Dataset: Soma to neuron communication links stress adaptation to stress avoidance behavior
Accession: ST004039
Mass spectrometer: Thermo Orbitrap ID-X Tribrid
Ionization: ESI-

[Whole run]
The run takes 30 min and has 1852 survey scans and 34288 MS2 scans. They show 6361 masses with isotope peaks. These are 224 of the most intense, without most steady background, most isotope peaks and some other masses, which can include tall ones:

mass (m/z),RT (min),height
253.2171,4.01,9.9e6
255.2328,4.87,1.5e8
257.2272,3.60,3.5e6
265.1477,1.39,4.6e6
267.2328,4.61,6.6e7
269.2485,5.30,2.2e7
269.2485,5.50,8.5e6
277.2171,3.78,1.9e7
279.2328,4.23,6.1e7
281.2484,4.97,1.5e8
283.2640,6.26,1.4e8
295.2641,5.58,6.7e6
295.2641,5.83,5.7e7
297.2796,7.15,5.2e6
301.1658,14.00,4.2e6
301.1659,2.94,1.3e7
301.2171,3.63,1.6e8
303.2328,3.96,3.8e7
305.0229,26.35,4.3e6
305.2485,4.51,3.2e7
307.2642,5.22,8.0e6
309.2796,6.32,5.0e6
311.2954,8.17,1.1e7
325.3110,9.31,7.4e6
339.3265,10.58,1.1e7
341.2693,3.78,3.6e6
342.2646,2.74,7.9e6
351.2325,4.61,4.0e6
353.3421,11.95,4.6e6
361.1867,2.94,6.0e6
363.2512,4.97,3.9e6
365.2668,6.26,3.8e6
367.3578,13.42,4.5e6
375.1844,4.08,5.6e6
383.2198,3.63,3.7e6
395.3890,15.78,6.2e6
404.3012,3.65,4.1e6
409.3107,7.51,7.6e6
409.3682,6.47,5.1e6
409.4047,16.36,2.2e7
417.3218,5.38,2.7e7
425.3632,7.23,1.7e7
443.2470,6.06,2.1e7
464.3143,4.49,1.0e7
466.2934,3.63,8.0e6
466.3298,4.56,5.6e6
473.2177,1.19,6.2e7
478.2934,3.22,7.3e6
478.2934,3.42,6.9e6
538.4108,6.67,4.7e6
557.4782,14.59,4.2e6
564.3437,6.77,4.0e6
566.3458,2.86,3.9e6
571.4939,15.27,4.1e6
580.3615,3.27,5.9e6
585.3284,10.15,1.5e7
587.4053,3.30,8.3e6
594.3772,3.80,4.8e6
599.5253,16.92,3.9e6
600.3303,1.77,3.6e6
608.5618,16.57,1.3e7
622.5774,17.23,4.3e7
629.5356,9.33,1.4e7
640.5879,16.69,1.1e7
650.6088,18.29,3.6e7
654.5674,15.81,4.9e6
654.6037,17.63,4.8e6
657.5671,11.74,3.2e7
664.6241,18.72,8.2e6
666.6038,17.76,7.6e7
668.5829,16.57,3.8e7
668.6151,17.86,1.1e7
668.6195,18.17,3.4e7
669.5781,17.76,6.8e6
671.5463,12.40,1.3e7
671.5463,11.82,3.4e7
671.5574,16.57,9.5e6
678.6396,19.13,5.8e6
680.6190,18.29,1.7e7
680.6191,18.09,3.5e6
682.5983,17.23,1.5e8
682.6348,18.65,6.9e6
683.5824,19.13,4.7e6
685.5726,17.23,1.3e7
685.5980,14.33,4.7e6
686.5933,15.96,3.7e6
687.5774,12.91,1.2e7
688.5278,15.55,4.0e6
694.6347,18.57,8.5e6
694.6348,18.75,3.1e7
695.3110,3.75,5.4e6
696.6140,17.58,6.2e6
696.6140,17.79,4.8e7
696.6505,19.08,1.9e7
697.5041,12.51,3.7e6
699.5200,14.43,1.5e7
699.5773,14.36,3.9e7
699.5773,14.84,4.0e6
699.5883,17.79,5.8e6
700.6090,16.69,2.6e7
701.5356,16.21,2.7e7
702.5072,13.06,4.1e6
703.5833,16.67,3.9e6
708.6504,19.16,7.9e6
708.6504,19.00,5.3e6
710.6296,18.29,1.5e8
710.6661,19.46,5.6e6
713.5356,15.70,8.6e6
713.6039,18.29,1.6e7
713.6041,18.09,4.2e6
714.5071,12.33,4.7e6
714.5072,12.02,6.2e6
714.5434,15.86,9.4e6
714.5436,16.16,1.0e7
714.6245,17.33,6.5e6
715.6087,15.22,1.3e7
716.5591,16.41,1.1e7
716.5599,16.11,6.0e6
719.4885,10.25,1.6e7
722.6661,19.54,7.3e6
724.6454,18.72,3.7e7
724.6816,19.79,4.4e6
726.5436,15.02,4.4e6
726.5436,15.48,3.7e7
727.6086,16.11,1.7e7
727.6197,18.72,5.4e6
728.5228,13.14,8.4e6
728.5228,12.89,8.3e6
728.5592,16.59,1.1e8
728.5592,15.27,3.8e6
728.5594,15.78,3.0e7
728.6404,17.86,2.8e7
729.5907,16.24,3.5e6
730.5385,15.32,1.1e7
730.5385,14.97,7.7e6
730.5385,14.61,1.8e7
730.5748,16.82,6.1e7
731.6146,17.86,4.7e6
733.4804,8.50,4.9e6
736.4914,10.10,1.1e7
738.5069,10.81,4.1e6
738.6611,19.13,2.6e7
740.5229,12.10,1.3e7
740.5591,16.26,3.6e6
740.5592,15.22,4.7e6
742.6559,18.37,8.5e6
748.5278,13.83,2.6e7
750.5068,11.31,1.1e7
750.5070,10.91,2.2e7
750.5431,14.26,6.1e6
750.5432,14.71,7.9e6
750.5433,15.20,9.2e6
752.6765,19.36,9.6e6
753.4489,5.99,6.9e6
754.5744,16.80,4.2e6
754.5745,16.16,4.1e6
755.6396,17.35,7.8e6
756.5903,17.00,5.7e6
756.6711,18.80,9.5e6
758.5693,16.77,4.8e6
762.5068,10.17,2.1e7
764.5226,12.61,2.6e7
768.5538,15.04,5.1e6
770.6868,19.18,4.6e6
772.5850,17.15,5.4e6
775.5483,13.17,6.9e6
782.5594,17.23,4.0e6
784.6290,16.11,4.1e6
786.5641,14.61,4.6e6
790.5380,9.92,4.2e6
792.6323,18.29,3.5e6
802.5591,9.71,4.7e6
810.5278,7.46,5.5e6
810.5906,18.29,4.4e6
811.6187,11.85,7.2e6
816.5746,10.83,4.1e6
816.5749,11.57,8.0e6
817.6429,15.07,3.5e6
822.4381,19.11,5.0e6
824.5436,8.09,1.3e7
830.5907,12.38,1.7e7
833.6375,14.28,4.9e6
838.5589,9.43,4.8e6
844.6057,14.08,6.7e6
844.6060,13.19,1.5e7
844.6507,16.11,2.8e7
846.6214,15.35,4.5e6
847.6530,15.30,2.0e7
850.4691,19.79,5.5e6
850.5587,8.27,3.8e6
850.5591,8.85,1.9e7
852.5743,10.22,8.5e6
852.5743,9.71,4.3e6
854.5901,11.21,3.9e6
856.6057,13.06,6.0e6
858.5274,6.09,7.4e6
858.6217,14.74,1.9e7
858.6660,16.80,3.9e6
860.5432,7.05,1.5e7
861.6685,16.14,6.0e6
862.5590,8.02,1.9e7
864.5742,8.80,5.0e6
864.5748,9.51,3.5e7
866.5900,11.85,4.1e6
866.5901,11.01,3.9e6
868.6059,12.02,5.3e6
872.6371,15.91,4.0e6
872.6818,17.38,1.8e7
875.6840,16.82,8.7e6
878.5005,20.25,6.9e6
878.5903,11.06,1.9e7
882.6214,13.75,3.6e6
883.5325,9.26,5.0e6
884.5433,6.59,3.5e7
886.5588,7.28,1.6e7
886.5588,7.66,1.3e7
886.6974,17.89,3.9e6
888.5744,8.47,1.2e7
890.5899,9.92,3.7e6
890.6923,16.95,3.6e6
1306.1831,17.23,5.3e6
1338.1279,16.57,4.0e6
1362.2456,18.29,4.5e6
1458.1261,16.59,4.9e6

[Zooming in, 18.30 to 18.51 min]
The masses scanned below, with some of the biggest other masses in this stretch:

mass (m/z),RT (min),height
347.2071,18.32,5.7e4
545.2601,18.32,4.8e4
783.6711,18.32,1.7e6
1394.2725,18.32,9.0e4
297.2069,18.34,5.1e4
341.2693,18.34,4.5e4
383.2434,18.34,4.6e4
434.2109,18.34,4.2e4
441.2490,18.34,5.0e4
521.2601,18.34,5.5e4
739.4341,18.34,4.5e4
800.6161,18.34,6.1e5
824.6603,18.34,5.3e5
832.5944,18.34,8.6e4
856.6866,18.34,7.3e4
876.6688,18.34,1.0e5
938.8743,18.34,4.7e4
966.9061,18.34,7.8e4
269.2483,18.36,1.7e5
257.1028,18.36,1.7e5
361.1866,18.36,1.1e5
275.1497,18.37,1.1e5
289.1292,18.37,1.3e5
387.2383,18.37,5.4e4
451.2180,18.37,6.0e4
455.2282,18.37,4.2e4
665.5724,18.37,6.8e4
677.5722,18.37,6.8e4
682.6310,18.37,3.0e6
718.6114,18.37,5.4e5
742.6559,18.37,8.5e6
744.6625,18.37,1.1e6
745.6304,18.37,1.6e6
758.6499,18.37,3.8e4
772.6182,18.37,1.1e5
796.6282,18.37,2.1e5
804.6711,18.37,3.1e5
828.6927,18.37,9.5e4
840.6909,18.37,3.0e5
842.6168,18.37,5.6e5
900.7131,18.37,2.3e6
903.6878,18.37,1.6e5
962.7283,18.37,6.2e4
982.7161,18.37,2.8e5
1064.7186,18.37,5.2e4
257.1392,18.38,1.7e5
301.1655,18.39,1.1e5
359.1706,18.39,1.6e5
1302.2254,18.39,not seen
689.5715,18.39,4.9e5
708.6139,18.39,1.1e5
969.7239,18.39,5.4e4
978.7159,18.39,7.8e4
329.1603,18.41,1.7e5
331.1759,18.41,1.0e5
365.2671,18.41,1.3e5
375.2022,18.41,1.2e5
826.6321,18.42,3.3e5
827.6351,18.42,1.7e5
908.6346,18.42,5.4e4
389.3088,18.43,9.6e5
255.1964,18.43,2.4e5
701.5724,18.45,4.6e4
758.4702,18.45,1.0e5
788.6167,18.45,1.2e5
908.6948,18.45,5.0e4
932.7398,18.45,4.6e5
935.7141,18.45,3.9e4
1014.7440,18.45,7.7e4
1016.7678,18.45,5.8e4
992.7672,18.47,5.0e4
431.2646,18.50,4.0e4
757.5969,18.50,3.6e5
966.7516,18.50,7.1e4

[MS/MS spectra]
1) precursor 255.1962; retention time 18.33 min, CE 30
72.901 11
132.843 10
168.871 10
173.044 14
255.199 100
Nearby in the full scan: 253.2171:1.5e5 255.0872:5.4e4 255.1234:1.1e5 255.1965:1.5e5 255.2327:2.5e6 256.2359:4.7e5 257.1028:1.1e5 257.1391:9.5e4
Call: Best ion formula, uncertain: C15H27O3-. This scan alone may not settle the call. The spectrum may be mixed.

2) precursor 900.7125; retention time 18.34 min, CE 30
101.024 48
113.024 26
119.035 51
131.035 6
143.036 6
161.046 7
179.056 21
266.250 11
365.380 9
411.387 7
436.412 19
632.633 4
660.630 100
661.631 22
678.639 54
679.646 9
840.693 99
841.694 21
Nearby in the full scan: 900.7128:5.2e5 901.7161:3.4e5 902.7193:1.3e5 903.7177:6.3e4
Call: Ion C51H98NO11-, likely [M+CH3COO]- of C49H95NO9; structure open. Estimated probability 0.99. Class: Sphingolipids.
Assigned peaks:
  840.693: C49H94NO9-
  678.639: C43H84NO4-
  660.630: C43H82NO3-
  632.633: C42H82NO2-
  365.380: C25H49O-
  179.056: C6H11O6-
  161.046: C6H9O5-
  143.036: C6H7O4-
  131.035: C5H7O4-
  119.035: C4H7O4-
  113.024: C5H5O3-
  101.024: C4H5O3-

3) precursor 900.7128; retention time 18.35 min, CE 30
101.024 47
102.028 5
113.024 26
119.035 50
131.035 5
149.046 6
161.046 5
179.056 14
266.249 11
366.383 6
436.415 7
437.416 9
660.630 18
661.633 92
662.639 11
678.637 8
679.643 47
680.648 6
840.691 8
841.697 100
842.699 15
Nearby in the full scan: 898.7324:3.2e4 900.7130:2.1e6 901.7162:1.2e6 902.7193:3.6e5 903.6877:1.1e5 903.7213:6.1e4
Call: Best ion formula, uncertain: C51H98NO11-.

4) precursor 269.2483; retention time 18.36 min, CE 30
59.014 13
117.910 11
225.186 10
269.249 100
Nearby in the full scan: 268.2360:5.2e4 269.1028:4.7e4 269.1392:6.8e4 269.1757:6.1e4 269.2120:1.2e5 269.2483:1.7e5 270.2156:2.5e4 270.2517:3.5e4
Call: Ion formula C17H33O2-; adduct and structure open. Possibly formed in the source. Estimated probability 0.98.
Assigned peaks:
  269.249: C17H33O2- (precursor)
  225.186: C14H25O2-
  59.014: C2H3O2-

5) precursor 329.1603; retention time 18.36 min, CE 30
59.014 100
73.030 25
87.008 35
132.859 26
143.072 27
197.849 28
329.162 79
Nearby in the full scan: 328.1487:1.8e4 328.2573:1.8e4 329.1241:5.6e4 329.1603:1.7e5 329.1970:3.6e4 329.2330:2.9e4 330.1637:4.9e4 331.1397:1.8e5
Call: Best ion formula, uncertain: C16H25O7-. This scan alone may not settle the call. Estimated probability 0.83.
Assigned peaks:
  329.162: C16H25O7- (precursor)
  143.072: C7H11O3-
  87.008: C3H3O3-
  73.030: C3H5O2-
  59.014: C2H3O2-

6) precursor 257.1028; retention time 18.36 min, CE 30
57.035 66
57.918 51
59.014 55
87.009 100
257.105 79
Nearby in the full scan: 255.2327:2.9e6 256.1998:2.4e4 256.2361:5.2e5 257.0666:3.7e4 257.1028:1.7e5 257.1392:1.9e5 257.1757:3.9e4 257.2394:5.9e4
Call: Ion C12H17O6-, likely [M-H]- of C12H18O6; structure open. Estimated probability 0.72. The spectrum may be mixed.
Assigned peaks:
  257.105: C12H17O6- (precursor)
  87.009: C3H3O3-
  59.014: C2H3O2-
  57.035: C3H5O-

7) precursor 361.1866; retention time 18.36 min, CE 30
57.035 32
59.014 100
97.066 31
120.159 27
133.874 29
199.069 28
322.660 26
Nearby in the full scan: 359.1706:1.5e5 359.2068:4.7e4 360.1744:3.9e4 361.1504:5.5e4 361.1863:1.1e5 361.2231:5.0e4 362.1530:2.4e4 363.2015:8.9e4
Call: Best ion formula, uncertain: C17H29O8-. Estimated probability 0.65.
Assigned peaks:
  97.066: C6H9O-
  59.014: C2H3O2-
  57.035: C3H5O-

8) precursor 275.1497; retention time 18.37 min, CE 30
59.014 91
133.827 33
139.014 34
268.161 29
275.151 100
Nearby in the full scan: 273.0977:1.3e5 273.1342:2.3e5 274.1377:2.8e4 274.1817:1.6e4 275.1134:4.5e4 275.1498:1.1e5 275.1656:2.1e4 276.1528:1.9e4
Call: Best ion formula, uncertain: C13H23O6-.

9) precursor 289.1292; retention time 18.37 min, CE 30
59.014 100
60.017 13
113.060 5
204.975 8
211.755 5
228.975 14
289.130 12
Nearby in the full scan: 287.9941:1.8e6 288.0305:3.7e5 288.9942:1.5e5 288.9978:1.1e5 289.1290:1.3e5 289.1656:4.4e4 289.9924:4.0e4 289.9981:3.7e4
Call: Best ion formula, uncertain: C13H21O7-. This scan alone may not settle the call. Estimated probability 0.79. The spectrum may be mixed.
Assigned peaks:
  289.130: C13H21O7- (precursor)
  113.060: C6H9O2-
  59.014: C2H3O2-

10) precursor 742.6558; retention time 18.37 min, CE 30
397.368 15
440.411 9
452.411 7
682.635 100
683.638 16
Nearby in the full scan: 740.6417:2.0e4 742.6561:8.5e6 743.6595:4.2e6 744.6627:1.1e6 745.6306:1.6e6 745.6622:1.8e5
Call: [M+CH3COO]- of Cer 42:0;O4, C42H85NO5. Estimated probability 0.99.
Assigned peaks:
  682.635: C42H84NO5-
  452.411: C28H54NO3-
  440.411: C27H54NO3-
  397.368: C25H49O3-

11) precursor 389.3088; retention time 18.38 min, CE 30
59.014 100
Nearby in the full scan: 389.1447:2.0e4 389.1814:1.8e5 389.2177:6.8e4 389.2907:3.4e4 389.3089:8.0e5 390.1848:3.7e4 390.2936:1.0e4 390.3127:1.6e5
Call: Formula candidates: C22H45O3S-, score 0.67. If right, neutral C22H46O3S, [M-H]-.

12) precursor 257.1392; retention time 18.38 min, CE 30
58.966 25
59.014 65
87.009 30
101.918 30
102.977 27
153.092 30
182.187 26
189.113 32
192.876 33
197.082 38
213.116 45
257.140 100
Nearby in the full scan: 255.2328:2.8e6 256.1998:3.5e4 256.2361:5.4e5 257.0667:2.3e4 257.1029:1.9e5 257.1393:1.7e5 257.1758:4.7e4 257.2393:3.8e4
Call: Best ion formula, uncertain: C13H21O5-. Estimated probability 0.72. The spectrum may be mixed.
Assigned peaks:
  257.140: C13H21O5- (precursor)
  197.082: C10H13O4-
  189.113: C9H17O4-
  153.092: C9H13O2-
  87.009: C3H3O3-
  59.014: C2H3O2-

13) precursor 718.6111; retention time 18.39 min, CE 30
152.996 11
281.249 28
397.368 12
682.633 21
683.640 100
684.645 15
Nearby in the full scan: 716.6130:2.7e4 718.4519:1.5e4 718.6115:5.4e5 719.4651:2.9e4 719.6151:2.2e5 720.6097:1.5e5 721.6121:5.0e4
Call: Appears at about the same time as scan 10, and together they fit one molecule, C42H85NO5, as [M+CH3COO]- there and [M+Cl]- here. So this ion is probably C42H85ClNO5-.

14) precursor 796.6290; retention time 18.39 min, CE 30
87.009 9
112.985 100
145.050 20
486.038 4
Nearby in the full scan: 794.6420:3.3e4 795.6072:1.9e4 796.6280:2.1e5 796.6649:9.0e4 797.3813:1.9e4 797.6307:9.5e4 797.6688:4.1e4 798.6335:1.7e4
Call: Appears at about the same time as scan 10, and the two masses fit one molecule, C42H85NO5, as [M+CH3COO]- there and [M+CF3COO]- here. From this scan alone: No confident match or formula.

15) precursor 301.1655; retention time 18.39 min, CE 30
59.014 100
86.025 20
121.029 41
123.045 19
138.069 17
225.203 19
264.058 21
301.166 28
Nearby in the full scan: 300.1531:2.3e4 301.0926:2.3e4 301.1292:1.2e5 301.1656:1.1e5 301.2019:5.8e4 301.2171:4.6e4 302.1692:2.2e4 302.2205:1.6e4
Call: Ion formula C15H25O6-; adduct and structure open. This scan alone may not settle the call. Estimated probability 0.96. The spectrum may be mixed.
Assigned peaks:
  301.166: C15H25O6- (precursor)
  138.069: C8H10O2-•
  123.045: C7H7O2-
  121.029: C7H5O2-
  59.014: C2H3O2-

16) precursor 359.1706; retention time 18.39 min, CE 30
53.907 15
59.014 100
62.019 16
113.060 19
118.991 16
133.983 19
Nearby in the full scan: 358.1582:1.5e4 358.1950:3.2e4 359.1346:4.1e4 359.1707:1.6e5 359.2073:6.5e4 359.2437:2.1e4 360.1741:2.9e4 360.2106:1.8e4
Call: Best ion formula, uncertain: C17H27O8-. Estimated probability 0.77.
Assigned peaks:
  113.060: C6H9O2-
  59.014: C2H3O2-

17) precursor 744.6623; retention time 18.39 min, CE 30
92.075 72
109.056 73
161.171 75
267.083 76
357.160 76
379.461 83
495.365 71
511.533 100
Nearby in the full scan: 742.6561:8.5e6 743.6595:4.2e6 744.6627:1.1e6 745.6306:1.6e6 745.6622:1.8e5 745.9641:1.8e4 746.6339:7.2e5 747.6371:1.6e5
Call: Best ion formula, uncertain: C44H88NO7-. What was isolated is the M+2 isotope of that ion.

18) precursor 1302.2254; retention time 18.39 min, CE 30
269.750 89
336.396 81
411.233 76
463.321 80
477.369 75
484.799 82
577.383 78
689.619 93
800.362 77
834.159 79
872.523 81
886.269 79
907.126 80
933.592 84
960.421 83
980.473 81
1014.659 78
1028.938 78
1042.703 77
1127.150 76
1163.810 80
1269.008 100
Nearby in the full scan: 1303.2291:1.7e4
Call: Ion formula C82H161N2O8-; adduct and structure open. This ion alone may not settle the call. Much of the strong signal is not assigned to this ion.

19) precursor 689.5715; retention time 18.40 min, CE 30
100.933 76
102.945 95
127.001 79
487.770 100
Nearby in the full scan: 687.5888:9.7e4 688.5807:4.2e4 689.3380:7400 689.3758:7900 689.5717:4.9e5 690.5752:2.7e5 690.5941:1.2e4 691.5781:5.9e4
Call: Reads as inorganic or metal-containing ion. Estimated probability 0.65.

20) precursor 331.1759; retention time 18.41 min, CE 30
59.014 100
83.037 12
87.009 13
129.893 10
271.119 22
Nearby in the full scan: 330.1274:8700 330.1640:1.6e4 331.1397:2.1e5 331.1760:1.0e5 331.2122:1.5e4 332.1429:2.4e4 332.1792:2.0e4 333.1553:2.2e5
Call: Ion formula C16H27O7-; adduct and structure open. Estimated probability 0.98.
Assigned peaks:
  271.119: C13H19O6-
  87.009: C3H3O3-
  59.014: C2H3O2-

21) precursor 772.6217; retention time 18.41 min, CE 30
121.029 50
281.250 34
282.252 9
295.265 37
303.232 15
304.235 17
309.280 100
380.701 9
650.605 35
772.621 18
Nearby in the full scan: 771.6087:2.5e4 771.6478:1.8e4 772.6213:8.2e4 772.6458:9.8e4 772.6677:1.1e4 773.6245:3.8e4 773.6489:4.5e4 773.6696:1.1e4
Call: Ion C44H87NO7P-, likely [M-H]- of C44H88NO7P; structure open. Estimated probability 0.75. Class: Glycerophospholipids. The spectrum may be mixed.
Assigned peaks:
  772.621: C44H87NO7P- (precursor)
  309.280: C20H37O2-
  303.232: C20H31O2-
  295.265: C19H35O2-
  121.029: C7H5O2-

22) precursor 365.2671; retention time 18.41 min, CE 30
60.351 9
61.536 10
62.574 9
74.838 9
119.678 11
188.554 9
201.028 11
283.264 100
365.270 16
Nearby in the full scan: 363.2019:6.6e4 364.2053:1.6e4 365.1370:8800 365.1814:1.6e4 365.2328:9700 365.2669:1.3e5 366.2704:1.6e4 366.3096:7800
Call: Best ion formula, uncertain: C20H38NaO4-. This ion alone may not settle the call. Estimated probability 0.73.
Assigned peaks:
  365.270: C20H38NaO4- (precursor)
  283.264: C18H35O2-

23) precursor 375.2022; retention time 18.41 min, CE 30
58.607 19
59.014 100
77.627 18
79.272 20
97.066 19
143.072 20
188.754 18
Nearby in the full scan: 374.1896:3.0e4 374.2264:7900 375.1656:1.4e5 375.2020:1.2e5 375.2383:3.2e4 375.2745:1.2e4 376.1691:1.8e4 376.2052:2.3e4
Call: Ion formula C18H31O8-; adduct and structure open. Estimated probability 0.98. The spectrum may be mixed.
Assigned peaks:
  143.072: C7H11O3-
  97.066: C6H9O-
  59.014: C2H3O2-

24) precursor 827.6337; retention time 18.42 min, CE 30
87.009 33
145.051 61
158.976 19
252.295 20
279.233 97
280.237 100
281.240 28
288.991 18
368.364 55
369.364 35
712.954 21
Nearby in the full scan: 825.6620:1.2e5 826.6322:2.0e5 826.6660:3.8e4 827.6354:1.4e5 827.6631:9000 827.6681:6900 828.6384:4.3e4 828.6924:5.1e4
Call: Best ion formula, uncertain: C47H89NO8P-. What was isolated is the M+1 isotope of that ion.

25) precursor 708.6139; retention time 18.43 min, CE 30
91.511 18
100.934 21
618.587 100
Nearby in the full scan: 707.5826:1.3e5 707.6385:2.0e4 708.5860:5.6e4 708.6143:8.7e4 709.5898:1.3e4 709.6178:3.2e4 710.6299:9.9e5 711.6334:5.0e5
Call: Best ion formula, uncertain: C43H82NO6-. This ion alone may not settle the call.

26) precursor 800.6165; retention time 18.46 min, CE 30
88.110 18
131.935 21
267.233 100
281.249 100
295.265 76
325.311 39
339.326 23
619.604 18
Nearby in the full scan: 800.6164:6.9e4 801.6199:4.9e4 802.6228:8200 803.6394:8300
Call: Ion C45H87NO8P-, likely [M-H]- of C45H88NO8P; structure open. Estimated probability 0.92. Class: Glycerophospholipids.
Assigned peaks:
  619.604: C41H79O3-
  339.326: C22H43O2-
  325.311: C21H41O2-
  281.249: C18H33O2-
  267.233: C17H31O2-

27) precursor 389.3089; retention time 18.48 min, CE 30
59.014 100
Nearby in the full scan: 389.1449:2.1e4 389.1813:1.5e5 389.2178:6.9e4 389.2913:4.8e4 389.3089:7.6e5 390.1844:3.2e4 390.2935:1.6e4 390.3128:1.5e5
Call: Level 4: C22H46O3S | [M-H]-.
Assigned peaks:
  59.014: C2H3O2-

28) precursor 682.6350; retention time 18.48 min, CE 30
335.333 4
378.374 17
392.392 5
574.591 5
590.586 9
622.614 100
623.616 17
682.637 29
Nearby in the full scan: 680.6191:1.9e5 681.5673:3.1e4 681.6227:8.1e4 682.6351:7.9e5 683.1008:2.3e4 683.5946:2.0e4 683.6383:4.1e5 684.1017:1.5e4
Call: [M+CH3COO]- of Cer 40:0;O2, C40H81NO3. Estimated probability 0.95.
Assigned peaks:
  682.637: C42H84NO5- (precursor)
  622.614: C40H80NO3-
  378.374: C25H48NO-

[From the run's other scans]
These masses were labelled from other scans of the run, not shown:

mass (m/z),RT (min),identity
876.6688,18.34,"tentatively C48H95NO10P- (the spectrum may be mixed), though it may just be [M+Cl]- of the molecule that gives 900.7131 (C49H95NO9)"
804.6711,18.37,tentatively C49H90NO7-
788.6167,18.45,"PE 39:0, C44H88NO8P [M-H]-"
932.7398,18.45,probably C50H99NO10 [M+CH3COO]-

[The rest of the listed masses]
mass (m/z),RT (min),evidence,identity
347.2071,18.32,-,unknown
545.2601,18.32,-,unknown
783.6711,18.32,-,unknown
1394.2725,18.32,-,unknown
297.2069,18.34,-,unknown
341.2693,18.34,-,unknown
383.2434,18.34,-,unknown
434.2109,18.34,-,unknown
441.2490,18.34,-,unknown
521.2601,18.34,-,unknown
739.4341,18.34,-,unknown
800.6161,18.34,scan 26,probably C45H88NO8P [M-H]-
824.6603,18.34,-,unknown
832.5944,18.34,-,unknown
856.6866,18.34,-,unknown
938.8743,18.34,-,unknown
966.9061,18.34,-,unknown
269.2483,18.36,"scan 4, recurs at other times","C17H33O2- (perhaps background, or a peak's tail)"
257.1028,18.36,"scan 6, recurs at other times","probably C12H18O6 [M-H]- (the spectrum may be mixed) (perhaps background, or a peak's tail)"
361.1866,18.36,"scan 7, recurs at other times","tentatively C17H29O8- (perhaps background, or a peak's tail)"
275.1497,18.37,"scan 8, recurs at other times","tentatively C13H23O6- (perhaps background, or a peak's tail)"
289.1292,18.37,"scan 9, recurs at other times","tentatively C13H21O7- (the spectrum may be mixed) (perhaps background, or a peak's tail)"
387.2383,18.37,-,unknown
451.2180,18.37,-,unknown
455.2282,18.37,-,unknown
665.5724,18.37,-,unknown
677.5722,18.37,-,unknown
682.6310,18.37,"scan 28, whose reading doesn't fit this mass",unknown
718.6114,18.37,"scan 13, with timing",probably [M+Cl]- of the molecule that gives 742.6559 (Cer 42:0;O4)
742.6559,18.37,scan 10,"Cer 42:0;O4, C42H85NO5 [M+CH3COO]-"
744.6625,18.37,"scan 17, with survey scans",probably an isotope peak of 742.6559
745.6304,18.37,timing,probably [M+NO3]- of the molecule that gives 742.6559 (Cer 42:0;O4)
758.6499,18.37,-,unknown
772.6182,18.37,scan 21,probably C44H88NO7P [M-H]- (the spectrum may be mixed)
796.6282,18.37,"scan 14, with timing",probably [M+CF3COO]- of the molecule that gives 742.6559 (Cer 42:0;O4)
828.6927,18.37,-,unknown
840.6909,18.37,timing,probably [M-H]- of the molecule that gives 900.7131 (C49H95NO9)
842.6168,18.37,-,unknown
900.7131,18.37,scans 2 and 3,probably C49H95NO9 [M+CH3COO]-
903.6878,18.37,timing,probably [M+NO3]- of the molecule that gives 900.7131 (C49H95NO9)
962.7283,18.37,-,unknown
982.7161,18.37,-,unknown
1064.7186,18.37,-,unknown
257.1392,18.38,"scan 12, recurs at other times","tentatively C13H21O5- (the spectrum may be mixed) (perhaps background, or a peak's tail)"
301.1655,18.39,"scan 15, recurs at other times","probably C15H25O6- (the spectrum may be mixed) (perhaps background, or a peak's tail)"
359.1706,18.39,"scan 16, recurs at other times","tentatively C17H27O8- (perhaps background, or a peak's tail)"
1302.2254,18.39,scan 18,"probably C82H161N2O8- (the spectrum may be mixed) (not in the survey scan, so doubtful)"
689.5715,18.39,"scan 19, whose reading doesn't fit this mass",unknown
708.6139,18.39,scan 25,tentatively C43H82NO6-
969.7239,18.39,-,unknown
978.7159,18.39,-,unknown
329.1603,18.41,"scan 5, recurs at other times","tentatively C16H25O7- (perhaps background, or a peak's tail)"
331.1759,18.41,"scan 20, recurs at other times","C16H27O7- (perhaps background, or a peak's tail)"
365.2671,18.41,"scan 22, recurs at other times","tentatively C20H38NaO4- (perhaps background, or a peak's tail)"
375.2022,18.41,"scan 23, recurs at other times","C18H31O8- (the spectrum may be mixed) (perhaps background, or a peak's tail)"
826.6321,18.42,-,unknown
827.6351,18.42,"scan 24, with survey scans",probably an isotope peak of 826.6321
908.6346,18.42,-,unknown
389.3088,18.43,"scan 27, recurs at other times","probably C22H46O3S [M-H]- (perhaps background, or a peak's tail)"
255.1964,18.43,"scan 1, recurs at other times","tentatively C15H27O3- (the spectrum may be mixed) (perhaps background, or a peak's tail)"
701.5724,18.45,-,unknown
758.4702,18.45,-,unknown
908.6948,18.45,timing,probably [M+Cl]- of the molecule that gives 932.7398 (C50H99NO10)
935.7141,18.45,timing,probably [M+NO3]- of the molecule that gives 932.7398 (C50H99NO10)
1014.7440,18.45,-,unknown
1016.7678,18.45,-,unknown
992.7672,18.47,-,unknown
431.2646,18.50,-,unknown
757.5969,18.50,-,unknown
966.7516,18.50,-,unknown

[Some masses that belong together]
- At 18.37 min, 4 masses probably come from one molecule, Cer 42:0;O4 (C42H85NO5): 742.6559 [M+CH3COO]-, 718.6114 [M+Cl]-, 745.6304 [M+NO3]- and 796.6282 [M+CF3COO]-.
- At 18.37 min, 3 masses probably come from one molecule, C49H95NO9: 900.7131 [M+CH3COO]-, 840.6909 [M-H]- and 903.6878 [M+NO3]-.
- At 18.45 min, 3 masses probably come from one molecule, C50H99NO10: 932.7398 [M+CH3COO]-, 908.6948 [M+Cl]- and 935.7141 [M+NO3]-.